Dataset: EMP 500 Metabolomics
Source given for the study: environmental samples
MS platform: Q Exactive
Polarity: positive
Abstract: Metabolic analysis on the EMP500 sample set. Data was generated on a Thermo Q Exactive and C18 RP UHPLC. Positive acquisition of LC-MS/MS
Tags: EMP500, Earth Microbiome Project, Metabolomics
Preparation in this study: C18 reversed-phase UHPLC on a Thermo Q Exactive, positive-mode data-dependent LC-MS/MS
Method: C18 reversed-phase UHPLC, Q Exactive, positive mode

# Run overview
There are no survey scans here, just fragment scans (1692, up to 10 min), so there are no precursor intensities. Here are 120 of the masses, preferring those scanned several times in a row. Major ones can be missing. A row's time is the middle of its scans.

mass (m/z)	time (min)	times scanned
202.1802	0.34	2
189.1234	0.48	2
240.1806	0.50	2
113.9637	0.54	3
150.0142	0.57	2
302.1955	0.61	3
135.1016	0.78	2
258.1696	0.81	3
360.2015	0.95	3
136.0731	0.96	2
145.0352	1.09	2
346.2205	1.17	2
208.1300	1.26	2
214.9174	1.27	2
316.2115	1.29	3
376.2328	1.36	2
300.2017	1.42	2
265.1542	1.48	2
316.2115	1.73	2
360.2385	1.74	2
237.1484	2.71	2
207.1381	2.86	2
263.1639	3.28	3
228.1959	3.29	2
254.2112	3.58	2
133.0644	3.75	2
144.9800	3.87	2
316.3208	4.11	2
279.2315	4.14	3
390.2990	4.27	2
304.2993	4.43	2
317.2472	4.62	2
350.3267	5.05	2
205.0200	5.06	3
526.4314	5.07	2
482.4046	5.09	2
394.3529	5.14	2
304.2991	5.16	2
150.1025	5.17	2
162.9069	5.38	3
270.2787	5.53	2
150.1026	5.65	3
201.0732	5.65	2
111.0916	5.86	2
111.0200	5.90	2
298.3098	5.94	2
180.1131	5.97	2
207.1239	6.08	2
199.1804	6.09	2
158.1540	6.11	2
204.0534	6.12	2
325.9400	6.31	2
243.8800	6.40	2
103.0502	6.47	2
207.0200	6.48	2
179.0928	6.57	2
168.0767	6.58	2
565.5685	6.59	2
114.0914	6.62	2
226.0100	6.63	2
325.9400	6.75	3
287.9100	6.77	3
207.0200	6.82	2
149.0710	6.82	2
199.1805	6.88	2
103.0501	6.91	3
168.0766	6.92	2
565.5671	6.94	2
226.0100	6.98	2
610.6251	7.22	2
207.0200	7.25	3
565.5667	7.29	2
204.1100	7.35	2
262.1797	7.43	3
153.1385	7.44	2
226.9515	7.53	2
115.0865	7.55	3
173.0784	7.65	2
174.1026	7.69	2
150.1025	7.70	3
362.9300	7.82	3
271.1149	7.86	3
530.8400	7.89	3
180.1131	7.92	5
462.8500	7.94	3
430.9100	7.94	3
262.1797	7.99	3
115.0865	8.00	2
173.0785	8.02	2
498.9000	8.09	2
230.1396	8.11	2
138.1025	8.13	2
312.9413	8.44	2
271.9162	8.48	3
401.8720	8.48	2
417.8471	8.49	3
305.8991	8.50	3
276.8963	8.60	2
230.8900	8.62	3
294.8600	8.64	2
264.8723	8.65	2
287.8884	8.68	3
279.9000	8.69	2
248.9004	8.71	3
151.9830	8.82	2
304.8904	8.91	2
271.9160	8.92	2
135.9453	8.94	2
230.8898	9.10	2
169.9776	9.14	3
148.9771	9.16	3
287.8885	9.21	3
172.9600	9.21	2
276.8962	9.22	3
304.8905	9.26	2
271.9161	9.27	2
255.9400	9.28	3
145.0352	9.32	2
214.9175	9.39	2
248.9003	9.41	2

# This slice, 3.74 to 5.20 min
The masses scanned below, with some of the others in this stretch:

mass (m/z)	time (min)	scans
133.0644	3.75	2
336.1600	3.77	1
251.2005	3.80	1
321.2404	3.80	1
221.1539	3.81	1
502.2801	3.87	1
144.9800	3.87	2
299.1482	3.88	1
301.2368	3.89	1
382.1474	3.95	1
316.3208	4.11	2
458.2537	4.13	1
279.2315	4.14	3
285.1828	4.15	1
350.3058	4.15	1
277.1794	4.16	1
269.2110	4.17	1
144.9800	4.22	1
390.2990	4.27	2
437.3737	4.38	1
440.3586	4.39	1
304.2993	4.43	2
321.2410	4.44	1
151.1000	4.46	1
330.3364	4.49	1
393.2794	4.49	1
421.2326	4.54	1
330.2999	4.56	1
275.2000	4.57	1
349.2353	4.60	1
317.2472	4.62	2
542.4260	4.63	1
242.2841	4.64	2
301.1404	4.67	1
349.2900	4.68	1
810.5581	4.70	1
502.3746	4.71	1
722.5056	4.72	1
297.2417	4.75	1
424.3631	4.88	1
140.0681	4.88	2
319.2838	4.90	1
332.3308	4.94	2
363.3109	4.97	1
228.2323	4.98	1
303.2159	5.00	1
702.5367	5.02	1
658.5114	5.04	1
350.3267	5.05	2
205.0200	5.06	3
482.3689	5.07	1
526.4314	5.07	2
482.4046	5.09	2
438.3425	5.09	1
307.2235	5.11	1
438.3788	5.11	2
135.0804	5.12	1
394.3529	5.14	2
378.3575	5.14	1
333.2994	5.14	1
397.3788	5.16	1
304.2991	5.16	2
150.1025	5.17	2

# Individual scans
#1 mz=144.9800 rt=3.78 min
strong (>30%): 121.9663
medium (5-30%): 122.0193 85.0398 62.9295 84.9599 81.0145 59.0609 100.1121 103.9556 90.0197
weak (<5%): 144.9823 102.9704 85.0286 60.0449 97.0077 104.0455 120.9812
Mass differences fit C2H4O2 to 84.9599.

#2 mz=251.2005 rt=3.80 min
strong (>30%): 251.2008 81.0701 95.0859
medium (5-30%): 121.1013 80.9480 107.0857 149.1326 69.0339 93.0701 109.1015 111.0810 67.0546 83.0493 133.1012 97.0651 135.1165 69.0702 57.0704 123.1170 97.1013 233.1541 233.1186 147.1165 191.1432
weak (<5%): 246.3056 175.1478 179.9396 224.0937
Ion C16H27O2+, likely [M+H]+ of C16H26O2; structure open. Estimated probability 0.84.
Peak formulas, by exact mass:
251.2008: precursor
191.1432: C13H19O+
175.1478: C13H19+
149.1326: C11H17+
147.1165: C11H15+
135.1165: C10H15+
133.1012: C10H13+
123.1170: C9H15+
121.1013: C9H13+
111.0810: C7H11O+
109.1015: C8H13+
107.0857: C8H11+
97.1013: C7H13+
97.0651: C6H9O+
95.0859: C7H11+
93.0701: C7H9+
83.0493: C5H7O+
81.0701: C6H9+
69.0702: C5H9+
69.0339: C4H5O+
67.0546: C5H7+
57.0704: C4H9+

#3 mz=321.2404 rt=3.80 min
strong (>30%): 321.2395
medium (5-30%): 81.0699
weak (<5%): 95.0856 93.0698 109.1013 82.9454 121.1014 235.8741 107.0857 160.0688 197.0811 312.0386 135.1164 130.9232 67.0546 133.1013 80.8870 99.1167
Best ion formula, uncertain: C18H34NaO3+. Estimated probability 0.52.
Peak formulas, by exact mass:
321.2395: precursor
135.1164: C10H15+
133.1013: C10H13+
121.1014: C9H13+
109.1013: C8H13+
107.0857: C8H11+
99.1167: C7H15+
95.0856: C7H11+
93.0698: C7H9+
81.0699: C6H9+
67.0546: C5H7+
Candidates for C18H34O3 [M+Na]+, with the chance of each:
FA 18:1+1O, CCCCCCCCC1OC1CCCCCCCC(=O)O (0.21)
none of these (0.79)

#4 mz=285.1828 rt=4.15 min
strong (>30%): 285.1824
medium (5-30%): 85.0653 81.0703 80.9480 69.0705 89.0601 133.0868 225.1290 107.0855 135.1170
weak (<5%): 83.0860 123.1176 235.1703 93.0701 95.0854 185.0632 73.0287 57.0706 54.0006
Composition C17H26NaO2+; not identified further. Another ion of the same compound would help confirm this. Estimated probability 0.98.
Peak formulas, by exact mass:
285.1824: precursor
235.1703: C15H23O2+
135.1170: C10H15+
123.1176: C9H15+
107.0855: C8H11+
95.0854: C7H11+
93.0701: C7H9+
85.0653: C5H9O+
83.0860: C6H11+
81.0703: C6H9+
73.0287: C3H5O2+
69.0705: C5H9+
57.0706: C4H9+

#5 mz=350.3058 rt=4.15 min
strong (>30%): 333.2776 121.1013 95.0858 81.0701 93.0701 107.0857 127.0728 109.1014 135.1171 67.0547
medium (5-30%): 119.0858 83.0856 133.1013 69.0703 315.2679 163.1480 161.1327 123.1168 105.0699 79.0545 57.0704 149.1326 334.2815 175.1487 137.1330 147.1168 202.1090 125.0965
Composition C22H40NO2+; not identified further. Estimated probability 1.00.
Peak formulas, by exact mass:
315.2679: C22H35O+
175.1487: C13H19+
163.1480: C12H19+
161.1327: C12H17+
149.1326: C11H17+
147.1168: C11H15+
137.1330: C10H17+
135.1171: C10H15+
133.1013: C10H13+
125.0965: C8H13O+
123.1168: C9H15+
121.1013: C9H13+
119.0858: C9H11+
109.1014: C8H13+
107.0857: C8H11+
105.0699: C8H9+
95.0858: C7H11+
93.0701: C7H9+
83.0856: C6H11+
81.0701: C6H9+
79.0545: C6H7+
69.0703: C5H9+
67.0547: C5H7+
57.0704: C4H9+

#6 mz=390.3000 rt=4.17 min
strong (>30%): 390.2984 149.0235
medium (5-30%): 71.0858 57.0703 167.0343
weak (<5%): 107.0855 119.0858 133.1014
Best ion formula, uncertain: C24H40NO3+. Estimated probability 0.52. Likely class: Benzene and substituted derivatives.
Peak formulas, by exact mass:
390.2984: precursor
149.0235: C8H5O3+
71.0858: C5H11+
57.0703: C4H9+

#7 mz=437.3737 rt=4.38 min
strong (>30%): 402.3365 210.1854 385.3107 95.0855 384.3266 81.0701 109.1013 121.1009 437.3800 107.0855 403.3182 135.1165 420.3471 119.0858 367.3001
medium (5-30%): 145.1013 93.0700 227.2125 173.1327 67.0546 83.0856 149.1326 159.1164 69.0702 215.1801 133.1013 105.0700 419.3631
C26H49N2O3+ fits the precursor's mass; [M+H]+ of C26H48N2O3. Structure not assigned.
Peak formulas, by exact mass:
420.3471: C26H46NO3+
419.3631: C26H47N2O2+
402.3365: C26H44NO2+
384.3266: C26H42NO+
227.2125: C13H27N2O+
215.1801: C16H23+
210.1854: C13H24NO+
173.1327: C13H17+
159.1164: C12H15+
149.1326: C11H17+
145.1013: C11H13+
135.1165: C10H15+
133.1013: C10H13+
121.1009: C9H13+
119.0858: C9H11+
109.1013: C8H13+
107.0855: C8H11+
105.0700: C8H9+
95.0855: C7H11+
93.0700: C7H9+
83.0856: C6H11+
81.0701: C6H9+
69.0702: C5H9+
67.0546: C5H7+

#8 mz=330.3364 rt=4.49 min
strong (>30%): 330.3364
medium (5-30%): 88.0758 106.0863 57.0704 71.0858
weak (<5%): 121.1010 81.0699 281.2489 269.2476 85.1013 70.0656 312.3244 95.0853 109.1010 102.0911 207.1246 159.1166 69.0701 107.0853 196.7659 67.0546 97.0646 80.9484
Composition C20H44NO2+; not identified further. Estimated probability 1.00.
Peak formulas, by exact mass:
330.3364: precursor
121.1010: C9H13+
109.1010: C8H13+
107.0853: C8H11+
97.0646: C6H9O+
95.0853: C7H11+
85.1013: C6H13+
81.0699: C6H9+
71.0858: C5H11+
69.0701: C5H9+
67.0546: C5H7+
57.0704: C4H9+

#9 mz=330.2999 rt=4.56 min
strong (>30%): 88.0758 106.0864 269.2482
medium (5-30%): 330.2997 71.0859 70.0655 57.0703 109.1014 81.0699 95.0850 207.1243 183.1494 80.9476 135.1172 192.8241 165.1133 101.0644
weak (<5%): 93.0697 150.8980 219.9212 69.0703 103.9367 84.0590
Level 3: related to the [M+H]+ ion of Lauryl diethanolamide, CCCCCCCCCCCC(=O)N(CCO)CCO, with +C3H6 (+42.0470 Da). 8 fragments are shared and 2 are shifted. Likely C19H39NO3, observed as [M+H]+. The formula is firmer than the structure.
Peak formulas, by exact mass:
330.2997: precursor
269.2482: C17H33O2+
109.1014: C8H13+
106.0864: C4H12NO2+
95.0850: C7H11+
88.0758: C4H10NO+
81.0699: C6H9+
71.0859: C5H11+
70.0655: C4H8N+
69.0703: C5H9+
57.0703: C4H9+

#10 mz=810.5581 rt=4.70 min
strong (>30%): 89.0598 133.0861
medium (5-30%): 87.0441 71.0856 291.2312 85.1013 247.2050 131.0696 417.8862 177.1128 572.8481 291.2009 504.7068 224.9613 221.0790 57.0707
Ion C41H80NO14+, likely [M+NH4]+ of C41H76O14; structure open. Estimated probability 0.96. Likely class: Phenol ethers.
Peak formulas, by exact mass:
291.2312: C19H31O2+
247.2050: C17H27O+
177.1128: C8H17O4+
133.0861: C6H13O3+
131.0696: C6H11O3+
89.0598: C4H9O2+
87.0441: C4H7O2+
85.1013: C6H13+
71.0856: C5H11+
57.0707: C4H9+
Candidates for C41H76O14 [M+NH4]+, with the chance of each:
CCCCCCCCCc1ccc(OCCOCCOCCOCCOCCOCCOCCOCCOCCOCCOCCOCCOCCO)cc1 (0.44)
CCCCCC(C)(CC)c1ccc(OCCOCCOCCOCCOCCOCCOCCOCCOCCOCCOCCOCCOCCO)cc1 (0.04)
CCCCCCC(C)(C)c1ccc(OCCOCCOCCOCCOCCOCCOCCOCCOCCOCCOCCOCCOCCO)cc1 (0.04)
CCC(C)CCC(CC)c1ccc(OCCOCCOCCOCCOCCOCCOCCOCCOCCOCCOCCOCCOCCO)cc1 (0.03)
none of these (0.45)

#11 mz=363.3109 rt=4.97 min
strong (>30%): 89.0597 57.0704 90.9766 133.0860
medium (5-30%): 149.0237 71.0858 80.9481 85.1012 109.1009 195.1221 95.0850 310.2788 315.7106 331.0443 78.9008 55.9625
Likely 3,6,9,12-Tetraoxatetracosan-1-ol, CCCCCCCCCCCCOCCOCCOCCOCCO or a close isomer (C20H42O5, [M+H]+). Estimated probability 0.86. Likely class: Organooxygen compounds.
Peak formulas, by exact mass:
195.1221: C8H19O5+
109.1009: C8H13+
95.0850: C7H11+
85.1012: C6H13+
71.0858: C5H11+
57.0704: C4H9+

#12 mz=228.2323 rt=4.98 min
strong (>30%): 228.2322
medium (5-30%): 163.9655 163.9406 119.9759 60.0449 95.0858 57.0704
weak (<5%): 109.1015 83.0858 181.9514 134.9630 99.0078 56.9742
Ion C14H30NO+, likely [M+H]+ of C14H29NO; structure open.

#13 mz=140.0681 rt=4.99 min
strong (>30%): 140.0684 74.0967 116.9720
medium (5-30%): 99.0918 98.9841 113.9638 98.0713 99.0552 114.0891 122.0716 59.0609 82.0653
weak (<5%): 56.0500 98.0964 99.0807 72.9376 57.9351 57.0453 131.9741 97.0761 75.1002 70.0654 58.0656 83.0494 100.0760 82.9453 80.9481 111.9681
Small ions: 99.0552 C4H7N2O+, 98.0713 C4H8N3+, 56.0500 C3H6N+.

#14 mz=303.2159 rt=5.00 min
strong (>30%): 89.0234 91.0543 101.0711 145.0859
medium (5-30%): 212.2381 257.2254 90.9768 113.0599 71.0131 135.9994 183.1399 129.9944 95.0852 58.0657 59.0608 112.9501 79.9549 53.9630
Small ions: 145.0859 C7H13O3+, 113.0599 C6H9O2+, 101.0711 C4H9N2O+, 95.0852 C7H11+, 91.0543 C7H7+, 89.0234 C3H5O3+, 71.0131 C3H3O2+, 59.0608 C2H7N2+, 58.0657 C3H8N+.

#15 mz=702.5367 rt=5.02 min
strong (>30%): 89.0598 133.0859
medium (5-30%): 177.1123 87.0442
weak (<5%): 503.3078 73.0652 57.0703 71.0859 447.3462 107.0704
Best ion formula, uncertain: C35H76NO12+. Estimated probability 0.58.
Peak formulas, by exact mass:
177.1123: C8H17O4+
133.0859: C6H13O3+
89.0598: C4H9O2+
87.0442: C4H7O2+
Candidates for C35H72O12 [M+NH4]+, with the chance of each:
CCCCCCCCCCCCCOCCOCCOCCOCCOCCOCCOCCOCCOCCOCCOCCO (0.41)
none of these (0.59)

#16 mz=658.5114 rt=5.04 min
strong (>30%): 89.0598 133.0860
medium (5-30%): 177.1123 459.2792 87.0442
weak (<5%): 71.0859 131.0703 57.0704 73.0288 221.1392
Ion C33H72NO11+, likely [M+NH4]+ of C33H68O11; structure open. Estimated probability 0.78. Likely class: Organooxygen compounds.
Peak formulas, by exact mass:
459.2792: C20H43O11+
177.1123: C8H17O4+
133.0860: C6H13O3+
131.0703: C6H11O3+
89.0598: C4H9O2+
87.0442: C4H7O2+
71.0859: C5H11+
Candidates for C33H68O11 [M+NH4]+, with the chance of each:
C13-Alcohol-10-ethoxylate, CCCCCCCCCCCCCOCCOCCOCCOCCOCCOCCOCCOCCOCCOCCO (0.23)
CCCCCCCCCCCC(C)OCCOCCOCCOCCOCCOCCOCCOCCOCCOCCO (0.20)
CC(C)CCCCCCCCCCOCCOCCOCCOCCOCCOCCOCCOCCOCCOCCO (0.05)
none of these (0.52)

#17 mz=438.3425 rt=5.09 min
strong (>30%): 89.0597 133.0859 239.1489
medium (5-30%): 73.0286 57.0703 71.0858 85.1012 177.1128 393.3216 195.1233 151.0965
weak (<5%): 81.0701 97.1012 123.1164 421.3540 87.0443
Ion C22H48NO7+, likely [M+NH4]+ of C22H44O7; structure open. Estimated probability 0.85. Likely class: Carboxylic acids and derivatives.
Peak formulas, by exact mass:
393.3216: C21H45O6+
239.1489: C10H23O6+
195.1233: C8H19O5+
177.1128: C8H17O4+
151.0965: C6H15O4+
133.0859: C6H13O3+
89.0597: C4H9O2+
85.1012: C6H13+
73.0286: C3H5O2+
71.0858: C5H11+
57.0703: C4H9+

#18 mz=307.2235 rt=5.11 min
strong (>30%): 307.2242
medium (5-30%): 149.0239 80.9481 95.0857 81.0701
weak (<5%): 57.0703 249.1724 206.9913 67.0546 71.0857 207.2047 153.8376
Best ion formula, uncertain: C17H32NaO3+. Another ion of the same compound would help confirm this.

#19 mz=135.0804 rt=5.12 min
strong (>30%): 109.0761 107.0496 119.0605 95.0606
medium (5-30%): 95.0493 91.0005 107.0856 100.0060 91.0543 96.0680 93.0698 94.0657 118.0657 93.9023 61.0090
Composition C9H11O+; not identified further.

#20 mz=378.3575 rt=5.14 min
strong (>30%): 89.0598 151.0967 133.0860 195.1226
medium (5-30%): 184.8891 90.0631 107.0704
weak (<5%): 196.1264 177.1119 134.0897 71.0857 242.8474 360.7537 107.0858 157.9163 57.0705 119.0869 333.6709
Best ion formula, uncertain: C21H48NO4+. Estimated probability 0.62.
Peak formulas, by exact mass:
151.0967: C6H15O4+
107.0704: C4H11O3+
Candidates for C21H44O4 [M+NH4]+, with the chance of each:
2-[2-(2-pentadecoxyethoxy)ethoxy]ethanol, CCCCCCCCCCCCCCCOCCOCCOCCO (0.47)
none of these (0.53)

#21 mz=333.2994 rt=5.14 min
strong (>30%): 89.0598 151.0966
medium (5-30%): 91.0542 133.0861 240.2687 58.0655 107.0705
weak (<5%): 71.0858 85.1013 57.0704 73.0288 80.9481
Tentatively 2-[2-(2-tridecoxyethoxy)ethoxy]ethanol, CCCCCCCCCCCCCOCCOCCOCCO or a related isomer (C19H40O4, [M+H]+). Estimated probability 0.61. Likely class: Organooxygen compounds.
Peak formulas, by exact mass:
151.0966: C6H15O4+
107.0705: C4H11O3+
91.0542: C7H7+
71.0858: C5H11+

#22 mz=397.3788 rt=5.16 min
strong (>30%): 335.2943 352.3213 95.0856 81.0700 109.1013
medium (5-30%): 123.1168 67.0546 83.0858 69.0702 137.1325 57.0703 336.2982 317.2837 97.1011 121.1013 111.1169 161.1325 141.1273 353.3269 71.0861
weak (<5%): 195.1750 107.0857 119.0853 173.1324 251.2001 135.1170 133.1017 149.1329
Best ion formula, uncertain: C24H49N2O2+. Another ion of the same compound would help confirm this. Estimated probability 0.53.
Peak formulas, by exact mass:
352.3213: C22H42NO2+
195.1750: C13H23O+
161.1325: C12H17+
141.1273: C9H17O+
137.1325: C10H17+
123.1168: C9H15+
121.1013: C9H13+
111.1169: C8H15+
109.1013: C8H13+
107.0857: C8H11+
97.1011: C7H13+
95.0856: C7H11+
83.0858: C6H11+
81.0700: C6H9+
71.0861: C5H11+
69.0702: C5H9+
67.0546: C5H7+
57.0703: C4H9+

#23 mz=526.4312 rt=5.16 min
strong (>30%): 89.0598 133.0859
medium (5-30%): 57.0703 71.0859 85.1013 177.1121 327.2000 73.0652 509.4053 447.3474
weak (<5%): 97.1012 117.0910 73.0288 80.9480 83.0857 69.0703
Tentatively CCCCCCCCCCCCCOCCOCCOCCOCCOCCOCCOCCO or a related isomer (C27H56O8, [M+NH4]+). Estimated probability 0.70. Likely class: Organooxygen compounds.
Peak formulas, by exact mass:
509.4053: C27H57O8+
97.1012: C7H13+
85.1013: C6H13+
73.0652: C4H9O+
71.0859: C5H11+
57.0703: C4H9+

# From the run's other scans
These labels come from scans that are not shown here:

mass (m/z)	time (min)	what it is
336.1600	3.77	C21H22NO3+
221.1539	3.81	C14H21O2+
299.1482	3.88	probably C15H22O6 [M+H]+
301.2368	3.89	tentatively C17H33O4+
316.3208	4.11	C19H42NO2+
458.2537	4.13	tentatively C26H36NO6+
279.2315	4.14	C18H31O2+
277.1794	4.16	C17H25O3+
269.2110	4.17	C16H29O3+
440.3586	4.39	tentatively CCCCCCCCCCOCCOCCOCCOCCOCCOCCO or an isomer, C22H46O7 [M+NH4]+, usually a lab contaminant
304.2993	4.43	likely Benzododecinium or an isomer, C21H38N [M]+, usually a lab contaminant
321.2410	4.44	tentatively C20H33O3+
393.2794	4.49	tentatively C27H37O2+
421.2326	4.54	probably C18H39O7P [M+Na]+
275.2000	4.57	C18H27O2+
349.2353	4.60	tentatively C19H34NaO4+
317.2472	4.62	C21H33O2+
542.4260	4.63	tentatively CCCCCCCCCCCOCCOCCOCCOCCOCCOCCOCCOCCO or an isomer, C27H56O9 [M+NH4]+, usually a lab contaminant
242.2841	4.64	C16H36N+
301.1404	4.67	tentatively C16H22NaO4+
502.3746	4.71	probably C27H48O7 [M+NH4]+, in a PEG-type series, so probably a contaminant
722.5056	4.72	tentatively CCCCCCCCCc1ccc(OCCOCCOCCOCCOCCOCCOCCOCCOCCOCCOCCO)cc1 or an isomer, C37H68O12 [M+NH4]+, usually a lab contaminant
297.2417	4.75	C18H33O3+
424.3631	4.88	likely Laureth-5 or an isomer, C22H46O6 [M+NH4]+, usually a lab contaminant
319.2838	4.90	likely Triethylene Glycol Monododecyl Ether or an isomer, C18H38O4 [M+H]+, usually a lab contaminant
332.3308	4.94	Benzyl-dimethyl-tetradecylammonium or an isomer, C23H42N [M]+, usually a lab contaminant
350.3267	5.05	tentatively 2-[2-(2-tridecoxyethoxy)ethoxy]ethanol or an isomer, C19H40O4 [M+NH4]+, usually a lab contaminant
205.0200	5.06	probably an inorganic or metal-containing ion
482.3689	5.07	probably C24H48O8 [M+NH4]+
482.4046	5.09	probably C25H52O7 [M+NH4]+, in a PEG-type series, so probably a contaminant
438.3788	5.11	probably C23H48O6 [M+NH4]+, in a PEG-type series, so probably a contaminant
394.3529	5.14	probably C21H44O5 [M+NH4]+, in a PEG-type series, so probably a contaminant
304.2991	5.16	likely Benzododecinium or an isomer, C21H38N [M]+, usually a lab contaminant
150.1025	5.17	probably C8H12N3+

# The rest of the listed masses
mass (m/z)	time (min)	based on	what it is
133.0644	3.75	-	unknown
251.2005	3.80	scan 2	probably C16H26O2 [M+H]+
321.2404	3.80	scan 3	tentatively C18H34NaO3+
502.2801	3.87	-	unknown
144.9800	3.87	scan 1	unknown
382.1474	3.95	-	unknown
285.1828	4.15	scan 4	probably C17H26NaO2+
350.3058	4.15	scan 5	C22H40NO2+
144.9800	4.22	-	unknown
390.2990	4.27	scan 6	tentatively C24H40NO3+
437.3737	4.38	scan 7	probably C26H48N2O3 [M+H]+
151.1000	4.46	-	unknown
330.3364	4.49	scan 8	C20H44NO2+
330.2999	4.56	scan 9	probably C19H39NO3 [M+H]+
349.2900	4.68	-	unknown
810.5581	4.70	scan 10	probably C41H76O14 [M+NH4]+, in a PEG-type series, so probably a contaminant
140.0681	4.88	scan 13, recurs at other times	unknown (perhaps background, or a peak's tail)
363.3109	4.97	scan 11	likely 3,6,9,12-Tetraoxatetracosan-1-ol or an isomer, C20H42O5 [M+H]+, usually a lab contaminant
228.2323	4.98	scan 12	probably C14H29NO [M+H]+
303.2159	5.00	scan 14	unknown
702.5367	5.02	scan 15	tentatively C35H76NO12+
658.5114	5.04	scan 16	probably C33H68O11 [M+NH4]+
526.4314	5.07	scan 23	tentatively CCCCCCCCCCCCCOCCOCCOCCOCCOCCOCCOCCO or an isomer, C27H56O8 [M+NH4]+, usually a lab contaminant
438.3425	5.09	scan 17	probably C22H44O7 [M+NH4]+
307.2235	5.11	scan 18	tentatively C17H32NaO3+
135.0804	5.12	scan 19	probably C9H11O+
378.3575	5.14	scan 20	tentatively C21H48NO4+
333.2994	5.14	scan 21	tentatively 2-[2-(2-tridecoxyethoxy)ethoxy]ethanol or an isomer, C19H40O4 [M+H]+, usually a lab contaminant
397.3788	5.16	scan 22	tentatively C24H49N2O2+